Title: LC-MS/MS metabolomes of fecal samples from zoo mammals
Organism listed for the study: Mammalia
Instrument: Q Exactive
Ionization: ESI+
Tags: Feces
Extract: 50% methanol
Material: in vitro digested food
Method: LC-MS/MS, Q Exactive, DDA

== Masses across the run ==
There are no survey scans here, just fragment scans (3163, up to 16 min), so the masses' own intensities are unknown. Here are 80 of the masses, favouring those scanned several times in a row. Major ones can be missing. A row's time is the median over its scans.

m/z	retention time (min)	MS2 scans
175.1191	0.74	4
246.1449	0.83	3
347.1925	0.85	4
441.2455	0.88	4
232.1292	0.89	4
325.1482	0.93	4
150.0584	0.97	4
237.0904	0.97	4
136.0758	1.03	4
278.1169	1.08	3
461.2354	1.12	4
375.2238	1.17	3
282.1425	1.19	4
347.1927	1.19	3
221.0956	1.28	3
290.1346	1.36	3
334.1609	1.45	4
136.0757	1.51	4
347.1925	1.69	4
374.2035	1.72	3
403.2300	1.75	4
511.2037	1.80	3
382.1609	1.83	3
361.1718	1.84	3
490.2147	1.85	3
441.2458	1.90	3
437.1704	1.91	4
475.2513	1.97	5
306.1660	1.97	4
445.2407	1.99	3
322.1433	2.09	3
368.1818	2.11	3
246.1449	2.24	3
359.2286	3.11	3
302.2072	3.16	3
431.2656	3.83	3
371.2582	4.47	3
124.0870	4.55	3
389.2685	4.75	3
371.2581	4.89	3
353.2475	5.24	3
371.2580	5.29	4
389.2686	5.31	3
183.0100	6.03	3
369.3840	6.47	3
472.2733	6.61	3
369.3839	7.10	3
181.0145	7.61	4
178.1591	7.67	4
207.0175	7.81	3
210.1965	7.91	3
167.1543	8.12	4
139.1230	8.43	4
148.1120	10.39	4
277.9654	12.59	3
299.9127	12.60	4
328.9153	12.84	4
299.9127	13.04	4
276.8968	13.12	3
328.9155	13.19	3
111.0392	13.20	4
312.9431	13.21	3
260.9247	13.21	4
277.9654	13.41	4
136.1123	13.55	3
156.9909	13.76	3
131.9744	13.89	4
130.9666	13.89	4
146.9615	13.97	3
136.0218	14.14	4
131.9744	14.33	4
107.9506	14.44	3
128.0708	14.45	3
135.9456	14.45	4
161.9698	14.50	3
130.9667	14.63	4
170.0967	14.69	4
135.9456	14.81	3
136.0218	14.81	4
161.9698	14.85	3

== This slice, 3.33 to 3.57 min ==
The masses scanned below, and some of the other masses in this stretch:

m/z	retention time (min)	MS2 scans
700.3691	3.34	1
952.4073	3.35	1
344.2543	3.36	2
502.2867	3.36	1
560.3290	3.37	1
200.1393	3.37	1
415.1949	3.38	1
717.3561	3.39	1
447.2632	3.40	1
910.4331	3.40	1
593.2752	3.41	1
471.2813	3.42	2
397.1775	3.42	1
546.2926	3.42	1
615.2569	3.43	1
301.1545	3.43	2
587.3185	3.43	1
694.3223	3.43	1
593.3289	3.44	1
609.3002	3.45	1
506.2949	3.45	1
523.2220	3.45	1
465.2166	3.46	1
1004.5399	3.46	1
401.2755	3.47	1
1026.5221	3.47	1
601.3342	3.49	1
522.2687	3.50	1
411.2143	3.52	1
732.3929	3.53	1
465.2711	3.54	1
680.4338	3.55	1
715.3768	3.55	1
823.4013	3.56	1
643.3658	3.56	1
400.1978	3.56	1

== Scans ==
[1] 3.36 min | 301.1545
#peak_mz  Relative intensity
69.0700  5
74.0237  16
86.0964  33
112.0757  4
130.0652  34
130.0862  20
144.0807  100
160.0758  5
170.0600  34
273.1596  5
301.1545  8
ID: Composition C17H21N2O3+; not identified further. Confidence 0.99.
Peak formulas, by exact mass:
  301.1545: precursor
  273.1596: C16H21N2O2+ loss of CO
  170.0600: C11H8NO+
  160.0758: C10H10NO+
  144.0807: C10H10N+
  130.0862: C6H12NO2+
  130.0652: C9H8N+
  112.0757: C6H10NO+
  86.0964: C5H12N+
  74.0237: C2H4NO2+
  69.0700: C5H9+

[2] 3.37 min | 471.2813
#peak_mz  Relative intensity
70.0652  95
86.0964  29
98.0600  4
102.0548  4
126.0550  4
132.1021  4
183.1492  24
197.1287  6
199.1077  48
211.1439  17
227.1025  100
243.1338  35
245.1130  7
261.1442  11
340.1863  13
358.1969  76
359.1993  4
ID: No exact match. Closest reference: diprotin A, CCC(C)C(N)C(=O)N1CCCC1C(=O)NC(C(=O)O)C(C)CC ([M+H]+ 342.2387), shifted by +129.0426 (+C5H7NO3). Ion C22H39N4O7+, neutral C22H38N4O7. Treat the relationship as a lead only.
Peak formulas, by exact mass:
  358.1969: C16H28N3O6+
  340.1863: C16H26N3O5+
  261.1442: C11H21N2O5+
  245.1130: C10H17N2O5+
  227.1025: C10H15N2O4+
  211.1439: C11H19N2O2+
  199.1077: C9H15N2O3+
  183.1492: C10H19N2O+
  132.1021: C6H14NO2+
  126.0550: C6H8NO2+
  98.0600: C5H8NO+
  86.0964: C5H12N+
  70.0652: C4H8N+

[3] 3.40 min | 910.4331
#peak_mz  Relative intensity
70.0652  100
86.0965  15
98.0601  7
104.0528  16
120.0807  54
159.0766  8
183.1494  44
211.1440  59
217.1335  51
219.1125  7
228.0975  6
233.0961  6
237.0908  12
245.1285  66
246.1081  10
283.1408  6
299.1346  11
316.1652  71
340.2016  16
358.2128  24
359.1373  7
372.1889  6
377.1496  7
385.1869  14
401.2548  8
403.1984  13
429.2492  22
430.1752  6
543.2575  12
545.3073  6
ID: By mass alone: 159.0766 C6H11N2O3+, 120.0807 C8H10N+, 98.0601 C5H8NO+, 86.0965 C5H12N+, 70.0652 C4H8N+. Possible markers: 120.0807 (phenylalanine immonium), 86.0965 (leucine or isoleucine immonium), 70.0652 (proline immonium). Formula: undetermined. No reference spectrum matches.

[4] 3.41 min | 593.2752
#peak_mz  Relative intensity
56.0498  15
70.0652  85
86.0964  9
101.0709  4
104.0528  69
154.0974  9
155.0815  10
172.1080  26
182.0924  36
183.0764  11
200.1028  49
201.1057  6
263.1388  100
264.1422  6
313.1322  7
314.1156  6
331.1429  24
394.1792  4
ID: Ion formula probably C27H41N6O7S+. Confidence 0.87.
Peak formulas, by exact mass:
  394.1792: C19H28N3O4S+
  331.1429: C13H23N4O4S+
  263.1388: C14H19N2O3+
  200.1028: C8H14N3O3+
  183.0764: C8H11N2O3+
  182.0924: C8H12N3O2+
  172.1080: C7H14N3O2+
  155.0815: C7H11N2O2+
  154.0974: C7H12N3O+
  104.0528: C4H10NS+
  101.0709: C4H9N2O+
  86.0964: C5H12N+
  70.0652: C4H8N+
  56.0498: C3H6N+

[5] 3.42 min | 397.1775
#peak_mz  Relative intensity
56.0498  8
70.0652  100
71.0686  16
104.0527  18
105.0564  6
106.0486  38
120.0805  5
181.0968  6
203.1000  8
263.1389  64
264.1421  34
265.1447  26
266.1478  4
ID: By mass alone: 70.0652 C4H8N+, 56.0498 C3H6N+. Possible markers: 70.0652 (proline immonium). Formula: undetermined. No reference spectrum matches.

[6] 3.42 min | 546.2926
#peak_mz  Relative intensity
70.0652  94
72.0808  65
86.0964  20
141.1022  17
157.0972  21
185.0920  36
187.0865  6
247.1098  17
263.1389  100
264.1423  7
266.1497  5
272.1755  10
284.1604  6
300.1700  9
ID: Ion C27H40N5O7+, likely [M+H]+ of C27H39N5O7; structure open. Confidence 0.96.
Possible structures for C27H39N5O7 [M+H]+ (probability):
  CC(C)C(NC(=O)C1CCCN1C(=O)C(N)CO)C(=O)N1CCCC1C(=O)NC(Cc1ccccc1)C(=O)O (in silico) (0.15)
  none of these (0.85)
Peak formulas, by exact mass:
  300.1700: C17H22N3O2+
  284.1604: C13H22N3O4+
  272.1755: C16H22N3O+
  266.1497: C13H20N3O3+
  263.1389: C14H19N2O3+
  247.1098: C16H13N3+•
  187.0865: C11H11N2O+
  185.0920: C8H13N2O3+
  157.0972: C7H13N2O2+
  141.1022: C7H13N2O+
  86.0964: C5H12N+
  72.0808: C4H10N+
  70.0652: C4H8N+

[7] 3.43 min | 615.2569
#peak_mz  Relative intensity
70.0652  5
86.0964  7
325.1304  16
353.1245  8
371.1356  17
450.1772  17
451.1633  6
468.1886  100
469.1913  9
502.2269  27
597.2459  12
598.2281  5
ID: Ion formula probably C27H40N6NaO7S+. Confidence 0.55.
Peak formulas, by exact mass:
  597.2459: C27H38N6NaO6S+ loss of H2O
  502.2269: C22H33N5NaO7+
  450.1772: C18H29N5NaO5S+
  86.0964: C5H12N+
  70.0652: C4H8N+

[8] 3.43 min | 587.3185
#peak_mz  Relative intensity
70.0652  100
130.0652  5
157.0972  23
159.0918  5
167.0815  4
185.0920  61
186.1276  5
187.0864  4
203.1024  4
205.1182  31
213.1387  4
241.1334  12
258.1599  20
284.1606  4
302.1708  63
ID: Composition C29H43N6O7+; not identified further. Confidence 0.98. Likely class: Polypeptides.
Peak formulas, by exact mass:
  302.1708: C13H24N3O5+
  284.1606: C13H22N3O4+
  258.1599: C15H20N3O+
  241.1334: C15H17N2O+
  213.1387: C14H17N2+
  205.1182: C8H17N2O4+
  203.1024: C8H15N2O4+
  187.0864: C11H11N2O+
  186.1276: C13H16N+
  185.0920: C8H13N2O3+
  167.0815: C8H11N2O2+
  159.0918: C10H11N2+
  157.0972: C7H13N2O2+
  130.0652: C9H8N+
  70.0652: C4H8N+

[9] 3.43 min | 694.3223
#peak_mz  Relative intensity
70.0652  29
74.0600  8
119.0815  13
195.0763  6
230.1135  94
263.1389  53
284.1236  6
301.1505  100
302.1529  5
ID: Ion formula probably C31H48N7O9S+. Confidence 0.57.
Possible structures for C31H47N7O9S [M+H]+ (probability):
  CSCCC(NC(=O)C(N)Cc1ccc(O)cc1)C(=O)NC(C(=O)N1CCCC1C(=O)NCC(=O)NC(CCC(N)=O)C(=O)O)C(C)C (in silico) (0.11)
  none of these (0.89)
Peak formulas, by exact mass:
  301.1505: C12H21N4O5+
  284.1236: C12H18N3O5+
  263.1389: C14H19N2O3+
  230.1135: C9H16N3O4+
  195.0763: C9H11N2O3+
  119.0815: C4H11N2O2+
  74.0600: C3H8NO+
  70.0652: C4H8N+

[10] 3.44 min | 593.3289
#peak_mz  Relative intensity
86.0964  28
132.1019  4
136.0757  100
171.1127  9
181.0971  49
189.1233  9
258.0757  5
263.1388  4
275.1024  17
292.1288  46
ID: Ion formula probably C28H45N6O8+. Confidence 0.64.
Possible structures for C28H44N6O8 [M+H]+ (probability):
  CCC(C)C(NC(=O)C(CCC(N)=O)NC(=O)C(N)Cc1ccc(O)cc1)C(=O)NCC(=O)NC(CC(C)C)C(=O)O (0.32)
  none of these (0.68)
Peak formulas, by exact mass:
  292.1288: C14H18N3O4+
  275.1024: C14H15N2O4+
  263.1388: C14H19N2O3+
  258.0757: C14H12NO4+
  189.1233: C8H17N2O3+
  181.0971: C9H13N2O2+
  171.1127: C8H15N2O2+
  136.0757: C8H10NO+
  132.1019: C6H14NO2+
  86.0964: C5H12N+

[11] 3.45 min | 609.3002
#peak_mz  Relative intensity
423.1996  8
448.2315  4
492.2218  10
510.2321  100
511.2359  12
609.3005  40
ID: Ion C29H42N6NaO7+, likely [M+Na]+ of C29H42N6O7; structure open. Confidence 0.95.
Peak formulas, by exact mass:
  609.3005: precursor
  510.2321: C24H33N5NaO6+ loss of C5H9NO
  492.2218: C24H31N5NaO5+

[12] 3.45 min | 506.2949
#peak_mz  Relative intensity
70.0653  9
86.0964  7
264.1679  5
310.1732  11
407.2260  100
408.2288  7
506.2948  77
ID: Ion C23H41N5NaO6+, likely [M+Na]+ of C23H41N5O6; structure open. Confidence 0.96. Likely class: Polypeptides.
Possible structures for C23H41N5O6 [M+Na]+ (probability):
  CC(C)CC(NC(=O)C(N)C(C)C)C(=O)NCC(=O)N1CCCC1C(=O)NC(C(=O)O)C(C)C (0.10)
  CC(C)CC(N)C(=O)NC(C(=O)NCC(=O)N1CCCC1C(=O)NC(C(=O)O)C(C)C)C(C)C (in silico) (0.03)
  CCC(C)C(N)C(=O)NC(C(=O)NCC(=O)N1CCCC1C(=O)NC(C(=O)O)C(C)C)C(C)C (in silico) (0.03)
  none of these (0.84)
Peak formulas, by exact mass:
  506.2948: precursor
  407.2260: C18H32N4NaO5+ loss of C5H9NO
  310.1732: C13H25N3NaO4+
  264.1679: C12H23N3NaO2+
  86.0964: C5H12N+
  70.0653: C4H8N+

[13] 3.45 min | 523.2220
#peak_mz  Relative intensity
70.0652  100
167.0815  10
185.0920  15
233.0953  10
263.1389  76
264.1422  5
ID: Composition C24H35N4O7S+; not identified further. Confidence 1.00.
Peak formulas, by exact mass:
  263.1389: C14H19N2O3+
  185.0920: C8H13N2O3+
  167.0815: C8H11N2O2+
  70.0652: C4H8N+

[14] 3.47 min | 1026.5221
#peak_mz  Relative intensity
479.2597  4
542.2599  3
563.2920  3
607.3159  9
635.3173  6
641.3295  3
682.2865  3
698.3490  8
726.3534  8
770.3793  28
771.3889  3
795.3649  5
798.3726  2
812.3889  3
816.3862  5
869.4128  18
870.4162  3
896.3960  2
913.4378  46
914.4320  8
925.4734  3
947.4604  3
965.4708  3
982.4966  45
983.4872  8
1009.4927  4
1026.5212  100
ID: Ion C46H73N11NaO14+, likely [M+Na]+ of C46H73N11O14; structure open. This ion alone may not settle the call. Confidence 0.77.
Peak formulas, by exact mass:
  1026.5212: precursor
  965.4708: C44H66N10NaO13+ loss of C2H7NO
  925.4734: C42H66N10NaO12+
  914.4320: C39H61N11NaO13+
  913.4378: C40H62N10NaO13+

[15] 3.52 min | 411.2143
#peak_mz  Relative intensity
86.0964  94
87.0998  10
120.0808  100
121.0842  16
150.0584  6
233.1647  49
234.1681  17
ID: Ion formula probably C20H32N3O4S+. The selected precursor is its M+1 isotope peak. Confidence 0.52.

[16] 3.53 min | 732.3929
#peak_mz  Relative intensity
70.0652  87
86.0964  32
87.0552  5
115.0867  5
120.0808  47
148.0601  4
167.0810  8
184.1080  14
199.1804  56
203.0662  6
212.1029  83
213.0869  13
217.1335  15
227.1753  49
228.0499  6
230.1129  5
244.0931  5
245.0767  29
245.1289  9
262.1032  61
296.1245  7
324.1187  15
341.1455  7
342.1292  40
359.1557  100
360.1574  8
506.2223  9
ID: Ion formula probably C35H54N7O10+. Confidence 0.57.
Possible structures for C35H53N7O10 [M+H]+ (probability):
  CC(C)CC(N)C(=O)N1CCCC1C(=O)NC(Cc1ccccc1)C(=O)NC(CC(=O)O)C(=O)NC(CCC(N)=O)C(=O)NC(CC(C)C)C(=O)O (0.08)
  CCC(C)C(NC(=O)C(CC(N)=O)NC(=O)C1CCCN1C(=O)C(CC(C)C)NC(=O)CCC(N)C(=O)O)C(=O)NC(Cc1ccccc1)C(=O)O (in silico) (0.06)
  none of these (0.86)
Peak formulas, by exact mass:
  359.1557: C14H23N4O7+
  342.1292: C14H20N3O7+
  341.1455: C14H21N4O6+
  324.1187: C14H18N3O6+
  262.1032: C9H16N3O6+
  245.1289: C14H17N2O2+
  245.0767: C9H13N2O6+
  244.0931: C9H14N3O5+
  230.1129: C9H16N3O4+
  228.0499: C9H10NO6+
  227.1753: C12H23N2O2+
  217.1335: C13H17N2O+
  213.0869: C9H13N2O4+
  212.1029: C9H14N3O3+
  203.0662: C7H11N2O5+
  199.1804: C11H23N2O+
  184.1080: C8H14N3O2+
  167.0810: C8H11N2O2+
  148.0601: C5H10NO4+
  120.0808: C8H10N+
  115.0867: C5H11N2O+
  87.0552: C3H7N2O+
  86.0964: C5H12N+
  70.0652: C4H8N+

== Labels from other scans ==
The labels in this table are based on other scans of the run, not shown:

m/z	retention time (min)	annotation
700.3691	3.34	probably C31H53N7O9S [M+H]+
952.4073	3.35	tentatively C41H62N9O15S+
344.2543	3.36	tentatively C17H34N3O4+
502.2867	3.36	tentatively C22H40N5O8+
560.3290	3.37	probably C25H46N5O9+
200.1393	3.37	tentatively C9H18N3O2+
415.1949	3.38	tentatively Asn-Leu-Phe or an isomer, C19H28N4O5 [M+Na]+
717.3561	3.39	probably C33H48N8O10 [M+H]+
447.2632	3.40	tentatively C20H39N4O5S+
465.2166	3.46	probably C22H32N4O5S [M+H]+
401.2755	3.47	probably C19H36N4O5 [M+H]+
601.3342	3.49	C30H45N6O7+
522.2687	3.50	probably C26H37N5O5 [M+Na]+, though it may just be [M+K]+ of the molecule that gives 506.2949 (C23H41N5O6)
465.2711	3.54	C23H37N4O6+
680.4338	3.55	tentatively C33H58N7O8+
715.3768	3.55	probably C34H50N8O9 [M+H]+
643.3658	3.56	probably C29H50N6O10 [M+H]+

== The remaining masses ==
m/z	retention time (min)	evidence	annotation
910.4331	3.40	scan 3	unassigned
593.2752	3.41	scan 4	tentatively C27H41N6O7S+
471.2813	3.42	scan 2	probably C22H38N4O7 [M+H]+
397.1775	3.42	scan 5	unassigned
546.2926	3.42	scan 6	probably C27H39N5O7 [M+H]+
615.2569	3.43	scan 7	tentatively C27H40N6NaO7S+
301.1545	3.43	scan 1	C17H21N2O3+
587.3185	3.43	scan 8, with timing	probably [M+H]+ of the molecule that gives 609.3002 (C29H42N6O7)
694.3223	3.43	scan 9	tentatively C31H48N7O9S+
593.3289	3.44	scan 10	tentatively C28H45N6O8+
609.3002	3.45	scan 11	probably C29H42N6O7 [M+Na]+
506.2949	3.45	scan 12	probably C23H41N5O6 [M+Na]+
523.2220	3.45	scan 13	C24H35N4O7S+
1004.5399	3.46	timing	probably [M+H]+ of the molecule that gives 1026.5221 (C46H73N11O14)
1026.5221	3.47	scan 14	probably C46H73N11O14 [M+Na]+
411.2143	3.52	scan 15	perhaps an isotope peak of C20H32N3O4S+
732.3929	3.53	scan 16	tentatively C35H54N7O10+
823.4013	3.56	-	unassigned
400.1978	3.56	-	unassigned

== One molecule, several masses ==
- At 3.45 min, 2 masses probably come from one molecule, C29H42N6O7: 609.3002 [M+Na]+ and 587.3185 [M+H]+.
- At 3.47 min, 2 masses probably come from one molecule, C46H73N11O14: 1026.5221 [M+Na]+ and 1004.5399 [M+H]+.